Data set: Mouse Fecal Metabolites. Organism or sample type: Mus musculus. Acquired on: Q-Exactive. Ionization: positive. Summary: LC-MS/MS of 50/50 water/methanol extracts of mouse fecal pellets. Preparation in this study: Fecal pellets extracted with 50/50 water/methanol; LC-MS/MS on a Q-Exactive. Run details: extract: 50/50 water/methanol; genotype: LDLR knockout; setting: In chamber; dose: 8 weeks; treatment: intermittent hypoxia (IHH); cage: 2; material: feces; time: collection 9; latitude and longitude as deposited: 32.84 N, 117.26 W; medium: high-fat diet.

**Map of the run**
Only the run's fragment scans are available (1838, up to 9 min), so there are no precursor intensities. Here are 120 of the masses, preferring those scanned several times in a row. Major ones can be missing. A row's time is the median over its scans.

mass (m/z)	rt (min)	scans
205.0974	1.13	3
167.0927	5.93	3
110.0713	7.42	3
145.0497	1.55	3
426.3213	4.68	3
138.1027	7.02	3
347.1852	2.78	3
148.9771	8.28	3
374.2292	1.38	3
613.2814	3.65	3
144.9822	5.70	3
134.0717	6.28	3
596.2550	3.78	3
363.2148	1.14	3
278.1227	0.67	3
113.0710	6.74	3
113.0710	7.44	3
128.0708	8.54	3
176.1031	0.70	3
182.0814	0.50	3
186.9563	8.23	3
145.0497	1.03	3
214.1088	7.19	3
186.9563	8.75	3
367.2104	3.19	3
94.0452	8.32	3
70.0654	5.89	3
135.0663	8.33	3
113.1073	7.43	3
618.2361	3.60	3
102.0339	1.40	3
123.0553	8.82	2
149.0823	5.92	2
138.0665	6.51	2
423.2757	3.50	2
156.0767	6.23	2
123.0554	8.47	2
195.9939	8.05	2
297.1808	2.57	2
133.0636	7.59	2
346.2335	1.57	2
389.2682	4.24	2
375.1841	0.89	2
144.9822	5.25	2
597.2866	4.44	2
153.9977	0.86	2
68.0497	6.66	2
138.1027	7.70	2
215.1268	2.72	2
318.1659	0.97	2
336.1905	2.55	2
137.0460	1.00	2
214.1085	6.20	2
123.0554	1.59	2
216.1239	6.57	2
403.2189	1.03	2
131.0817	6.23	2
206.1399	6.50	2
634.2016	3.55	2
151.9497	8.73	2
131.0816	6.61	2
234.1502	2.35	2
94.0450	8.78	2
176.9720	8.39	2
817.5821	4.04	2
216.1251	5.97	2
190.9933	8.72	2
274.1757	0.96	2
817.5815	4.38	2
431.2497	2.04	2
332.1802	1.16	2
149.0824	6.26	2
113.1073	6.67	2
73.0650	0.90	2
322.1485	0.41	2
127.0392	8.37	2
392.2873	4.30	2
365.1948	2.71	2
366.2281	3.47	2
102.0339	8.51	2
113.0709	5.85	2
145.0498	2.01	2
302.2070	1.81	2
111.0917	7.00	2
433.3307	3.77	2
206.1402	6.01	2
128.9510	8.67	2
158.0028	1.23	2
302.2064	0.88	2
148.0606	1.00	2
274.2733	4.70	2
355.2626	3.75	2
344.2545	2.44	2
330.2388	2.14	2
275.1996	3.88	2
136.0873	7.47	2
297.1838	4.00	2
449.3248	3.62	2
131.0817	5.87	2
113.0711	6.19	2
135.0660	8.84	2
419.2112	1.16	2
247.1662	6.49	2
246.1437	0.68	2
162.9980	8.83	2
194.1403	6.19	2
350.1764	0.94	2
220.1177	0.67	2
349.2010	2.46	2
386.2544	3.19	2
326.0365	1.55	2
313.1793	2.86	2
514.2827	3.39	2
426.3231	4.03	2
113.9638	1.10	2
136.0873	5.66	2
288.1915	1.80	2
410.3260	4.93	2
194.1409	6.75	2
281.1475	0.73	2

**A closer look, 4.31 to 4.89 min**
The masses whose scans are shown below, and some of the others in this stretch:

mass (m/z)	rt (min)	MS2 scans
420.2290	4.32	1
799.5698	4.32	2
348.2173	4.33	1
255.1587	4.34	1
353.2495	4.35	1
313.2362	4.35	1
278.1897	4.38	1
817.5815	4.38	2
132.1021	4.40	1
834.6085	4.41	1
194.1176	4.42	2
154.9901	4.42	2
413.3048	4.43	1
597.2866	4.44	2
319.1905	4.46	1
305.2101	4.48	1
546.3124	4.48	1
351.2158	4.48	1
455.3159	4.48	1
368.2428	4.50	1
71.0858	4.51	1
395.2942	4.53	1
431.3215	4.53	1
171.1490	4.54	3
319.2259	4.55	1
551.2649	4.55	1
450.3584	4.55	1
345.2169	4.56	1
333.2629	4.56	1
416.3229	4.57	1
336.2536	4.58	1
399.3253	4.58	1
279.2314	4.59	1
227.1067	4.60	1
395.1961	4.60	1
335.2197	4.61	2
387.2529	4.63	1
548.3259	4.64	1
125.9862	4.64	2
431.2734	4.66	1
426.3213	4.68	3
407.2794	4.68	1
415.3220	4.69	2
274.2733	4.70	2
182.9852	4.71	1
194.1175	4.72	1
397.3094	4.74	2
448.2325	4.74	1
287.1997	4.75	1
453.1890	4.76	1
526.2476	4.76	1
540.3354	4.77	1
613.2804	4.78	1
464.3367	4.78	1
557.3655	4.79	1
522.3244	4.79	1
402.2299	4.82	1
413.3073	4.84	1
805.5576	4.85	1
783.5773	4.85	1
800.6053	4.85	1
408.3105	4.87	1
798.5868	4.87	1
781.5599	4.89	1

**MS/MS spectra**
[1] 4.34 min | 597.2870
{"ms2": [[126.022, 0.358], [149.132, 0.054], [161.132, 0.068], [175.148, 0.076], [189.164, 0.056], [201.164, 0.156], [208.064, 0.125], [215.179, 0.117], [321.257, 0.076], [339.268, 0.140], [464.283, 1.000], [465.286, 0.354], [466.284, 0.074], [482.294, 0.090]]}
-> Taurochenodeoxycholic acid 3-sulfate, CC(CCC(=O)NCCS(=O)(=O)O)C1CCC2C3C(O)CC4CC(OS(=O)(=O)O)CCC4(C)C3CCC12C or a close isomer (C26H45NO9S2, [M+NH4]+). Likely class: Steroids and steroid derivatives.
Ranked candidates for C26H45NO9S2 [M+NH4]+:
- Taurochenodeoxycholic acid 3-sulfate, CC(CCC(=O)NCCS(=O)(=O)O)C1CCC2C3C(O)CC4CC(OS(=O)(=O)O)CCC4(C)C3CCC12C (0.38)
- Taurochenodeoxycholic acid 7-sulfate, CC(CCC(=O)NCCS(=O)(=O)O)C1CCC2C3C(OS(=O)(=O)O)CC4CC(O)CCC4(C)C3CCC12C (0.12)
- taurodeoxycholic acid 3-sulfate, CC(CCC(=O)NCCS(=O)(=O)O)C1CCC2C3CCC4CC(OS(=O)(=O)O)CCC4(C)C3CC(O)C12C (0.09)
- none of these (0.41)
Assigned peaks:
- 126.022: C2H8NO3S+
- 149.132: C11H17+
- 161.132: C12H17+
- 175.148: C13H19+
- 189.164: C14H21+
- 201.164: C15H21+
- 208.064: C7H14NO4S+
- 215.179: C16H23+
- 339.268: C24H35O+
- 464.283: C22H42NO9+ (C4H7NS2 lost)
- 466.284: C22H44NO7S+ (C4H5NO2S lost)

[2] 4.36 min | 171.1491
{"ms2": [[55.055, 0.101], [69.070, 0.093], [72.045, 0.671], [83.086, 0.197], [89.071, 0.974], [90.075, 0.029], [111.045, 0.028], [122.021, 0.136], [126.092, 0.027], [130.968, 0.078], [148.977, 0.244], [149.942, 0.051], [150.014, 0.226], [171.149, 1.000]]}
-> Tentatively 3-Cyclohexyl-1,1-dimethylurea, CN(C)C(=O)NC1CCCCC1 (C9H18N2O, [M+H]+).
Ranked candidates for C9H18N2O [M+H]+:
- 3-Cyclohexyl-1,1-dimethylurea, CN(C)C(=O)NC1CCCCC1 (0.62)
- none of these (0.38)
Assigned peaks:
- 55.055: C4H7+ (C5H12N2O lost)
- 69.070: C5H9+ (C4H10N2O lost)
- 72.045: C3H6NO+ (C6H13N lost)
- 83.086: C6H11+ (C3H8N2O lost)
- 89.071: C3H9N2O+ (C6H10 lost)
- 171.149: C9H19N2O+ (precursor)

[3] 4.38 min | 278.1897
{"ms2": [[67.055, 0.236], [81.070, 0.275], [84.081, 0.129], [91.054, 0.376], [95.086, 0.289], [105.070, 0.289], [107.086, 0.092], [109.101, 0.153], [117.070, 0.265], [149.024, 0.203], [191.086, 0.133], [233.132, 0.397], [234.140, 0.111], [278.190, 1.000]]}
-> Composition C20H24N+; not identified further. Likely class: Dibenzocycloheptenes.
Assigned peaks:
- 67.055: C5H7+
- 81.070: C6H9+ (C14H15N lost)
- 84.081: C5H10N+ (C15H14 lost)
- 91.054: C7H7+ (C13H17N lost)
- 95.086: C7H11+ (C13H13N lost)
- 105.070: C8H9+ (C12H15N lost)
- 107.086: C8H11+ (C12H13N lost)
- 109.101: C8H13+ (C12H11N lost)
- 117.070: C9H9+ (C11H15N lost)
- 191.086: C15H11+ (C5H13N lost)
- 233.132: C18H17+ (C2H7N lost)
- 234.140: C18H18+•
- 278.190: C20H24N+ (precursor)

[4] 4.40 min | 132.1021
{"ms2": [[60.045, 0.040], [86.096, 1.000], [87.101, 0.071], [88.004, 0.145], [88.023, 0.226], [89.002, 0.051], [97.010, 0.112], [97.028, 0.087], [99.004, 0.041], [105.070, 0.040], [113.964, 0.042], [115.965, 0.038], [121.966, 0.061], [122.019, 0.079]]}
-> Ion C6H14NO2+, likely [M+H]+ of C6H13NO2; structure open. Likely class: Carboxylic acids and derivatives.
Ranked candidates for C6H13NO2 [M+H]+:
- Leucine, CC(C)CC(N)C(=O)O (0.49)
- Isoleucine, CCC(C)C(N)C(=O)O (0.08)
- Norleucine, CCCCC(N)C(=O)O (0.03)
- none of these (0.40)
Assigned peaks:
- 86.096: C5H12N+ (CH2O2 lost)

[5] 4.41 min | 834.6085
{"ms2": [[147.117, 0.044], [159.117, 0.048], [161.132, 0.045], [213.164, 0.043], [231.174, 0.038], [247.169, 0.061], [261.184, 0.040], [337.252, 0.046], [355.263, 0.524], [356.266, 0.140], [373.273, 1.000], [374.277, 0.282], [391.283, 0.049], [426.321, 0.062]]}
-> Composition C48H84NO10+; not identified further.
Assigned peaks:
- 147.117: C11H15+
- 159.117: C12H15+
- 161.132: C12H17+
- 213.164: C16H21+
- 247.169: C16H23O2+
- 337.252: C24H33O+
- 355.263: C24H35O2+
- 373.273: C24H37O3+
- 391.283: C24H39O4+
- 426.321: C24H44NO5+

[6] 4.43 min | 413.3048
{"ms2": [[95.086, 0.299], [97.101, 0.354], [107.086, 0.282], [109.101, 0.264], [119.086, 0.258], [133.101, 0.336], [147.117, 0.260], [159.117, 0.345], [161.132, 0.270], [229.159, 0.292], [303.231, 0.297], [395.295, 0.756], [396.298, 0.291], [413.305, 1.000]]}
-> Composition C27H41O3+; not identified further. Likely class: Steroids and steroid derivatives.
Assigned peaks:
- 95.086: C7H11+
- 97.101: C7H13+
- 107.086: C8H11+
- 109.101: C8H13+
- 119.086: C9H11+
- 133.101: C10H13+
- 147.117: C11H15+
- 159.117: C12H15+
- 161.132: C12H17+
- 229.159: C16H21O+ (C11H20O2 lost)
- 303.231: C20H31O2+ (C7H10O lost)
- 395.295: C27H39O2+ (H2O lost)
- 413.305: C27H41O3+ (precursor)

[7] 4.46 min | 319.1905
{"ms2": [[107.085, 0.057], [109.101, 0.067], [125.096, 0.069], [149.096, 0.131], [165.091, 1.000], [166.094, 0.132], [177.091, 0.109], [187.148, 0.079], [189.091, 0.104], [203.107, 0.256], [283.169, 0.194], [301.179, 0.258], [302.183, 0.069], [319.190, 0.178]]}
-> Composition C19H27O4+; not identified further.
Assigned peaks:
- 107.085: C8H11+
- 109.101: C8H13+
- 125.096: C8H13O+ (C11H14O3 lost)
- 149.096: C10H13O+ (C9H14O3 lost)
- 165.091: C10H13O2+ (C9H14O2 lost)
- 177.091: C11H13O2+ (C8H14O2 lost)
- 187.148: C14H19+ (C5H8O4 lost)
- 189.091: C12H13O2+ (C7H14O2 lost)
- 203.107: C13H15O2+ (C6H12O2 lost)
- 283.169: C19H23O2+ (2 H2O lost)
- 301.179: C19H25O3+ (H2O lost)
- 319.190: C19H27O4+ (precursor)

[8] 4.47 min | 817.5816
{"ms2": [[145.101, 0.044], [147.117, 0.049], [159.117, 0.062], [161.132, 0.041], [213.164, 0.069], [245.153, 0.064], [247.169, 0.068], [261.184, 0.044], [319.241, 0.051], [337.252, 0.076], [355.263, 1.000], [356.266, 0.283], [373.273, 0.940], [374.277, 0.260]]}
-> Composition C48H81O10+; not identified further. Likely class: Steroids and steroid derivatives.
Assigned peaks:
- 145.101: C11H13+
- 147.117: C11H15+
- 159.117: C12H15+
- 161.132: C12H17+
- 213.164: C16H21+
- 245.153: C16H21O2+
- 247.169: C16H23O2+
- 261.184: C17H25O2+
- 319.241: C24H31+
- 337.252: C24H33O+
- 355.263: C24H35O2+
- 373.273: C24H37O3+

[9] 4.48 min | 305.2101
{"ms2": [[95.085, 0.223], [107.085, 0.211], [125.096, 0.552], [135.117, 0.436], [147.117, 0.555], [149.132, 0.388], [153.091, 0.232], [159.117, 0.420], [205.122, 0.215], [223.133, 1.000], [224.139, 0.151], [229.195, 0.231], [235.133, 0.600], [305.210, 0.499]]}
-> Composition C19H29O3+; not identified further.
Assigned peaks:
- 95.085: C7H11+
- 107.085: C8H11+ (C11H18O3 lost)
- 125.096: C8H13O+ (C11H16O2 lost)
- 135.117: C10H15+ (C9H14O3 lost)
- 147.117: C11H15+ (C8H14O3 lost)
- 149.132: C11H17+ (C8H12O3 lost)
- 153.091: C9H13O2+ (C10H16O lost)
- 159.117: C12H15+ (C7H14O3 lost)
- 205.122: C13H17O2+ (C6H12O lost)
- 223.133: C13H19O3+ (C6H10 lost)
- 229.195: C17H25+ (C2H4O3 lost)
- 235.133: C14H19O3+ (C5H10 lost)
- 305.210: C19H29O3+ (precursor)

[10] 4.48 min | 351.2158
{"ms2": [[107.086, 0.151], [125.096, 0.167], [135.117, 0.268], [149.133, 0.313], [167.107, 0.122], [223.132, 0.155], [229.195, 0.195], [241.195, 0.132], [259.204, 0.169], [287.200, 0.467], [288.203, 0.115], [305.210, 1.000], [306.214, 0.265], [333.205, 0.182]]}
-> Ion C20H31O5+, likely [M+H]+ of C20H30O5; structure open.
Assigned peaks:
- 107.086: C8H11+
- 125.096: C8H13O+
- 135.117: C10H15+
- 149.133: C11H17+
- 167.107: C10H15O2+ (C10H16O3 lost)
- 223.132: C13H19O3+ (C7H12O2 lost)
- 229.195: C17H25+ (C3H6O5 lost)
- 241.195: C18H25+ (C2H6O5 lost)
- 259.204: C18H27O+ (C2H4O4 lost)
- 287.200: C19H27O2+ (CH2O2 + H2O lost)
- 305.210: C19H29O3+ (CH2O2 lost)
- 333.205: C20H29O4+ (H2O lost)

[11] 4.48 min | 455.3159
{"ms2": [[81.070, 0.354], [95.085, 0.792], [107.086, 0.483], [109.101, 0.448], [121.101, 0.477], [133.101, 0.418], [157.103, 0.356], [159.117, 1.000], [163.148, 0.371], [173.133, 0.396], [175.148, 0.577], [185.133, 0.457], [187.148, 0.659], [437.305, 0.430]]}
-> Level 3: related to the [M+H-H2O]+ ion of Asiatic Acid, CC1CCC2(C(=O)O)CCC3(C)C(=CCC4C5(C)CC(O)C(O)C(C)(CO)C5CCC43C)C2C1C, with -CH4 (-16.0313 Da). Ion formula C29H43O4+. Treat the relationship as a lead only.
Assigned peaks:
- 81.070: C6H9+
- 95.085: C7H11+
- 107.086: C8H11+
- 109.101: C8H13+
- 121.101: C9H13+
- 133.101: C10H13+
- 159.117: C12H15+
- 163.148: C12H19+
- 173.133: C13H17+
- 175.148: C13H19+
- 185.133: C14H17+
- 187.148: C14H19+
- 437.305: C29H41O3+ (H2O lost)

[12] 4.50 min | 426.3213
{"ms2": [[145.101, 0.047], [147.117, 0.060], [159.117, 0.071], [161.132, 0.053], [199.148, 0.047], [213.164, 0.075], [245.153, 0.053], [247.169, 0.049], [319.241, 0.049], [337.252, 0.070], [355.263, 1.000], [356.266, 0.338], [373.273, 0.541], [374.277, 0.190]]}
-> Neutral formula C24H40O5 ([M+NH4]+); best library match cholic acid, SMILES C1C2C(C(O)CC3CC(O)CCC32C)C2CCC(C(C)CCC(=O)O)C2(C)C1O. (Lipids and lipid-like molecules > Steroids and steroid derivatives).
Assigned peaks:
- 145.101: C11H13+
- 147.117: C11H15+
- 159.117: C12H15+
- 161.132: C12H17+
- 199.148: C15H19+
- 213.164: C16H21+
- 337.252: C24H33O+
- 355.263: C24H35O2+
- 373.273: C24H37O3+ (2 H2O + NH3 lost)

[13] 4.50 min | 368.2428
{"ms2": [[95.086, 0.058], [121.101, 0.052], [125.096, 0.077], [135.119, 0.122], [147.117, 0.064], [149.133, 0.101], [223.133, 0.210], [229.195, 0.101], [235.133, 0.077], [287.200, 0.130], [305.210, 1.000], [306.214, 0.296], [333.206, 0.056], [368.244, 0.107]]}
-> Elutes with scan 10, and the two masses fit one molecule, C20H30O5, as [M+H]+ there and [M+NH4]+ here. So this ion is probably C20H34NO5+.
Assigned peaks:
- 95.086: C7H11+
- 121.101: C9H13+
- 125.096: C8H13O+
- 147.117: C11H15+
- 149.133: C11H17+
- 223.133: C13H19O3+ (C7H15NO2 lost)
- 229.195: C17H25+ (C3H9NO5 lost)
- 235.133: C14H19O3+ (C6H15NO2 lost)
- 287.200: C19H27O2+
- 305.210: C19H29O3+ (CH5NO2 lost)
- 333.206: C20H29O4+ (H2O + NH3 lost)
- 368.244: C20H34NO5+ (precursor)

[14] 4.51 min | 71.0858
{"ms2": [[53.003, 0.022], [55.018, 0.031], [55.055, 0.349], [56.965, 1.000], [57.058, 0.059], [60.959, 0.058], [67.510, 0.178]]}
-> Composition C5H11+; not identified further. Some main peaks are unassigned, so the spectrum may be mixed.

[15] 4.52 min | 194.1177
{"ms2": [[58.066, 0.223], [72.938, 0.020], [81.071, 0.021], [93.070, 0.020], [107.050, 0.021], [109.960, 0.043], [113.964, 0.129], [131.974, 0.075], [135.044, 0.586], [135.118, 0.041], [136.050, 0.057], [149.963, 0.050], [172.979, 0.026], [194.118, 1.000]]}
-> Ion C11H16NO2+, likely [M+H]+ of C11H15NO2; structure open.
Assigned peaks:
- 58.066: C3H8N+ (C8H8O2 lost)
- 135.044: C8H7O2+ (C3H9N lost)
- 194.118: C11H16NO2+ (precursor)

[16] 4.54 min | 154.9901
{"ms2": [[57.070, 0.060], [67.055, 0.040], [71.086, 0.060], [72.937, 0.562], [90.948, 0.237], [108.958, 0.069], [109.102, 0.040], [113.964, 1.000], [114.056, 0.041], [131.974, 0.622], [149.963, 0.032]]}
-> Reads as inorganic or metal-containing ion.

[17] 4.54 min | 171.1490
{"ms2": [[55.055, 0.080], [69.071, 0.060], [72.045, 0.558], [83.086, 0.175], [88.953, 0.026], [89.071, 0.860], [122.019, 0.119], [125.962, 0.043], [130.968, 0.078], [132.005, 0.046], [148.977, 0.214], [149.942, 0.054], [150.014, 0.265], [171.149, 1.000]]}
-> Tentatively 3-Cyclohexyl-1,1-dimethylurea, CN(C)C(=O)NC1CCCCC1 (C9H18N2O, [M+H]+). Likely class: Organic carbonic acids and derivatives.
Ranked candidates for C9H18N2O [M+H]+:
- 3-Cyclohexyl-1,1-dimethylurea, CN(C)C(=O)NC1CCCCC1 (0.63)
- none of these (0.37)
Assigned peaks:
- 55.055: C4H7+ (C5H12N2O lost)
- 69.071: C5H9+ (C4H10N2O lost)
- 72.045: C3H6NO+ (C6H13N lost)
- 83.086: C6H11+ (C3H8N2O lost)
- 89.071: C3H9N2O+ (C6H10 lost)
- 171.149: C9H19N2O+ (precursor)

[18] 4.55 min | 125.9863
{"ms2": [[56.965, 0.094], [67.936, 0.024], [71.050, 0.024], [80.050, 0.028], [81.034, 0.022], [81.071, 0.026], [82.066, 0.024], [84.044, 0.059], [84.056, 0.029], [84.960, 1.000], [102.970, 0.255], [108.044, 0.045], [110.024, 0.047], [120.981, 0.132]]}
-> Reads as calcium adduct ion (CaC3H4NO2+).

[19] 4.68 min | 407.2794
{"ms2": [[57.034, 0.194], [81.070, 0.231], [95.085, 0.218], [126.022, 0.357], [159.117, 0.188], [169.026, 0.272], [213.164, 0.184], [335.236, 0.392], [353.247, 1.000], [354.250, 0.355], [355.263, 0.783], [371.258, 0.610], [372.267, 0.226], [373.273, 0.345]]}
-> Ion C24H39O5+, likely [M+H]+ of C24H38O5; structure open. Likely class: Steroids and steroid derivatives.
Ranked candidates for C24H38O5 [M+H]+:
- 3-Dehydrocholic acid, CC(CCC(=O)O)C1CCC2C3C(O)CC4CC(=O)CCC4(C)C3CC(O)C12C (0.18)
- 6alpha,7alpha-Dihydroxy-3-oxo-5beta-cholan-24-oic Acid, CC(CCC(=O)O)C1CCC2C3C(O)C(O)C4CC(=O)CCC4(C)C3CCC12C (0.08)
- CC(CCC(=O)O)C1CCC2C3C(O)CC4CC(O)CCC4(C)C3C(=O)CC12C (0.04)
- CC(CCC(=O)O)C1CC(=O)C2C3CCC4CC(O)CCC4(C)C3CC(O)C12C (0.03)
- none of these (0.67)
Assigned peaks:
- 57.034: C3H5O+
- 81.070: C6H9+
- 95.085: C7H11+
- 159.117: C12H15+
- 213.164: C16H21+ (C8H18O5 lost)
- 335.236: C24H31O+
- 353.247: C24H33O2+ (3 H2O lost)
- 371.258: C24H35O3+ (2 H2O lost)
- 372.267: C24H36O3+•

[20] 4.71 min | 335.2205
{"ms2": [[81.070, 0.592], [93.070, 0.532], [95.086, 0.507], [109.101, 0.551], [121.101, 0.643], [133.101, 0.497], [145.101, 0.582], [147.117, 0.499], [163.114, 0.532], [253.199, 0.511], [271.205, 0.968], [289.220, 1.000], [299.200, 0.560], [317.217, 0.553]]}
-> Neutral losses: 2 H2O to 299.200, CH2O2 + H2O to 271.205. By mass alone: 147.117 C11H15+, 145.101 C11H13+, 133.101 C10H13+, 121.101 C9H13+, 109.101 C8H13+, 95.086 C7H11+, 93.070 C7H9+, 81.070 C6H9+. No formula scored well. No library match.

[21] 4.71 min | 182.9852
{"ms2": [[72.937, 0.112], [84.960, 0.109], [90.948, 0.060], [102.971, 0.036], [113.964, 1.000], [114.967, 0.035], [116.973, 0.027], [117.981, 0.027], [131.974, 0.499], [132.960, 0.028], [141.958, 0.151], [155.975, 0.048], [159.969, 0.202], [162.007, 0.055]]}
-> Reads as inorganic or metal-containing ion.

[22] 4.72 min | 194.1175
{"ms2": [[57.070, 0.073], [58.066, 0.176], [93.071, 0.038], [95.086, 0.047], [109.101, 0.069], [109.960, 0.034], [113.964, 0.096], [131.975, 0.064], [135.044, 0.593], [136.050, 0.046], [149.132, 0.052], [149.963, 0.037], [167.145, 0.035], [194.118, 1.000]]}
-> Ion C11H16NO2+, likely [M+H]+ of C11H15NO2; structure open.
Ranked candidates for C11H15NO2 [M+H]+:
- CNC(C)Cc1cccc(C(=O)O)c1 (in silico) (0.05)
- 4-[2-(methylamino)propyl]benzoic acid, CNC(C)Cc1ccc(C(=O)O)cc1 (0.04)
- Butyl 4-aminobenzoate, CCCCOC(=O)c1ccc(N)cc1 (0.03)
- none of these (0.88)
Assigned peaks:
- 57.070: C4H9+ (C7H7NO2 lost)
- 58.066: C3H8N+ (C8H8O2 lost)
- 93.071: C7H9+ (C4H7NO2 lost)
- 95.086: C7H11+ (C4H5NO2 lost)
- 109.101: C8H13+ (C3H3NO2 lost)
- 135.044: C8H7O2+ (C3H9N lost)
- 194.118: C11H16NO2+ (precursor)

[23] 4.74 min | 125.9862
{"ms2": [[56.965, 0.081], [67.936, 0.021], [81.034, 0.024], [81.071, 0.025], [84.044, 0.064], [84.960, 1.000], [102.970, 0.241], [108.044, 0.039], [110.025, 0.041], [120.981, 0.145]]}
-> Reads as calcium adduct ion (CaC3H4NO2+).

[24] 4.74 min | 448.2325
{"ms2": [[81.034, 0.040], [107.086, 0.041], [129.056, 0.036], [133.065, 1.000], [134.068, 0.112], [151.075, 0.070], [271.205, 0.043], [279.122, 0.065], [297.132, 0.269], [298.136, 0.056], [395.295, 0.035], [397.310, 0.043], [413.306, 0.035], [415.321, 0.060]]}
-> Ion C24H34NO7+, likely [M+NH4]+ of C24H30O7; structure open. Likely class: Benzene and substituted derivatives.
Assigned peaks:
- 107.086: C8H11+
- 133.065: C9H9O+
- 151.075: C9H11O2+
- 271.205: C19H27O+ (C5H7NO6 lost)
- 279.122: C15H19O5+ (C9H15NO2 lost)
- 297.132: C15H21O6+ (C9H13NO lost)

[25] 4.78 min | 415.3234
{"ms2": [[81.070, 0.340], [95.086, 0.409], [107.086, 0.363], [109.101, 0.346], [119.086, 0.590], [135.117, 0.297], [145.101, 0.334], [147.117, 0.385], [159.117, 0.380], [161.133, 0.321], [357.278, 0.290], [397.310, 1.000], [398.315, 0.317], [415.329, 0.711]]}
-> By mass alone: 161.133 C12H17+, 159.117 C12H15+, 147.117 C11H15+, 145.101 C11H13+, 135.117 C10H15+, 119.086 C9H11+, 109.101 C8H13+, 107.086 C8H11+, 95.086 C7H11+, 81.070 C6H9+. No formula scored well. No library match.

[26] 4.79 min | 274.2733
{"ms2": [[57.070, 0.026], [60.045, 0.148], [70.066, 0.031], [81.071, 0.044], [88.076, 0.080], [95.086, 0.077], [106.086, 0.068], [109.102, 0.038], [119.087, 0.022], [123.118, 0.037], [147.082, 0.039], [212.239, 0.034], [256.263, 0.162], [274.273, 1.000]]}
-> Tentatively Lauryldiethanolamine, CCCCCCCCCCCCN(CCO)CCO or a related isomer (C16H35NO2, [M+H]+).
Assigned peaks:
- 57.070: C4H9+
- 60.045: C2H6NO+
- 70.066: C4H8N+
- 81.071: C6H9+
- 88.076: C4H10NO+ (C12H26O lost)
- 95.086: C7H11+
- 106.086: C4H12NO2+ (C12H24 lost)
- 256.263: C16H34NO+ (H2O lost)
- 274.273: C16H36NO2+ (precursor)

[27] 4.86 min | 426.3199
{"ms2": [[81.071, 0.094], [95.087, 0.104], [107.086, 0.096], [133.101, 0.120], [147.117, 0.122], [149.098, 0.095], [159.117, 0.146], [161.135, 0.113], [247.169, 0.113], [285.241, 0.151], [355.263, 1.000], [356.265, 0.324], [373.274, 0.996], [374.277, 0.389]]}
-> Tentatively cholic acid, CC(CCC(=O)O)C1CCC2C3C(O)CC4CC(O)CCC4(C)C3CC(O)C12C or a related isomer (C24H40O5, [M+NH4]+). Likely class: Steroids and steroid derivatives. A better scan would help confirm this.
Assigned peaks:
- 81.071: C6H9+
- 95.087: C7H11+
- 107.086: C8H11+
- 133.101: C10H13+
- 147.117: C11H15+
- 159.117: C12H15+
- 285.241: C17H33O3+ (C7H11NO2 lost)
- 355.263: C24H35O2+
- 373.274: C24H37O3+ (2 H2O + NH3 lost)

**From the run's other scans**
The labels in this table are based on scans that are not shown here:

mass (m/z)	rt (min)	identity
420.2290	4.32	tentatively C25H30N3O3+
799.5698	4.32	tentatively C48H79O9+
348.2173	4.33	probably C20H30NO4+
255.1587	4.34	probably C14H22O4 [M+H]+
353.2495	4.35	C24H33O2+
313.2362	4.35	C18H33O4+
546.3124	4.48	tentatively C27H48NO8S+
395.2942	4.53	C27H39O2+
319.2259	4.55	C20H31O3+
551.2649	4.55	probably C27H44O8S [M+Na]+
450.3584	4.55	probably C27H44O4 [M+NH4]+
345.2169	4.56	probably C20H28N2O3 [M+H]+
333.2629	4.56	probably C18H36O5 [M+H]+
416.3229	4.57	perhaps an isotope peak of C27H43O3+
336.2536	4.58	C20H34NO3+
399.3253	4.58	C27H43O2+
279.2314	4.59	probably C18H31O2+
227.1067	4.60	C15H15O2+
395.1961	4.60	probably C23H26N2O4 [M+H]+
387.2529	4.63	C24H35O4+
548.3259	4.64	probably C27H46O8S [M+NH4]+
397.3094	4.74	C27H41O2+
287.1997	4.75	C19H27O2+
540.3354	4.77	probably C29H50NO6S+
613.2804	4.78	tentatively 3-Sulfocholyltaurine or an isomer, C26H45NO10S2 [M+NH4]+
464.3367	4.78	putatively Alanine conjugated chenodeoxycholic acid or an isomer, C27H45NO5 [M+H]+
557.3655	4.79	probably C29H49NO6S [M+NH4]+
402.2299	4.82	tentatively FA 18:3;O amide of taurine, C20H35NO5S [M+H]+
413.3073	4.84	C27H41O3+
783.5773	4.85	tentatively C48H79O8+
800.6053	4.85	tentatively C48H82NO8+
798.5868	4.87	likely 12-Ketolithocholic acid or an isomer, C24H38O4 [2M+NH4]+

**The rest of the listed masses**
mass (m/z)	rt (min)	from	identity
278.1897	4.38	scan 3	C20H24N+
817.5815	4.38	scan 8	C48H81O10+
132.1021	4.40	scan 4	probably C6H13NO2 [M+H]+
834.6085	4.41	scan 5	C48H84NO10+
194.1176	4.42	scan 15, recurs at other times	probably C11H15NO2 [M+H]+ (perhaps background, or a peak's tail)
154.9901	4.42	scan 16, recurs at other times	probably an inorganic or metal-containing ion (perhaps background, or a peak's tail)
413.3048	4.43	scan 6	C27H41O3+
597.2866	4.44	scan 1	Taurochenodeoxycholic acid 3-sulfate or an isomer, C26H45NO9S2 [M+NH4]+
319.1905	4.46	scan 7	C19H27O4+
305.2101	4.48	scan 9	C19H29O3+
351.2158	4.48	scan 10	probably C20H30O5 [M+H]+
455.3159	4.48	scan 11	C29H43O4+
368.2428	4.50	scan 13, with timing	probably [M+NH4]+ of the molecule that gives 351.2158 (C20H30O5)
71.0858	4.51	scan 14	probably C5H11+ (the spectrum may be mixed)
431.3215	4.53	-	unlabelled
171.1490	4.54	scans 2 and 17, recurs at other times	tentatively 3-Cyclohexyl-1,1-dimethylurea, C9H18N2O [M+H]+ (perhaps background, or a peak's tail)
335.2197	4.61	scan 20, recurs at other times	unlabelled (perhaps background, or a peak's tail)
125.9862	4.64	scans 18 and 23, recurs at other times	probably a calcium adduct ion (perhaps background, or a peak's tail)
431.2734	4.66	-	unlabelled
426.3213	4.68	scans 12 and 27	putatively cholic acid, C24H40O5 [M+NH4]+
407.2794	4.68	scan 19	probably C24H38O5 [M+H]+
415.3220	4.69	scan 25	unlabelled
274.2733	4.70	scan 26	tentatively Lauryldiethanolamine or an isomer, C16H35NO2 [M+H]+, usually a lab contaminant
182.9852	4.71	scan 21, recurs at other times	probably an inorganic or metal-containing ion (perhaps background, or a peak's tail)
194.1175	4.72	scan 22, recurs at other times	probably C11H15NO2 [M+H]+ (perhaps background, or a peak's tail)
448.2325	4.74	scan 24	probably C24H30O7 [M+NH4]+
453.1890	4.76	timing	probably [M+Na]+ of the molecule that gives 448.2325 (C24H30O7)
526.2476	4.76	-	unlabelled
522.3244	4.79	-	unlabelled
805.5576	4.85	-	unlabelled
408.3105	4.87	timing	probably [M+NH4]+ of the molecule that gives 798.5868 (likely 12-Ketolithocholic acid or an isomer)
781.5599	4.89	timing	probably [2M+H]+ of the molecule that gives 798.5868 (likely 12-Ketolithocholic acid or an isomer)

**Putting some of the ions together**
- At 4.48 min, 2 masses probably come from one molecule, C20H30O5: 351.2158 [M+H]+ and 368.2428 [M+NH4]+.
- At 4.74 min, 2 masses probably come from one molecule, C24H30O7: 448.2325 [M+NH4]+ and 453.1890 [M+Na]+.
- At 4.87 min, 3 masses probably come from one molecule, likely 12-Ketolithocholic acid or an isomer (C24H38O4): 798.5868 [2M+NH4]+, 408.3105 [M+NH4]+ and 781.5599 [2M+H]+.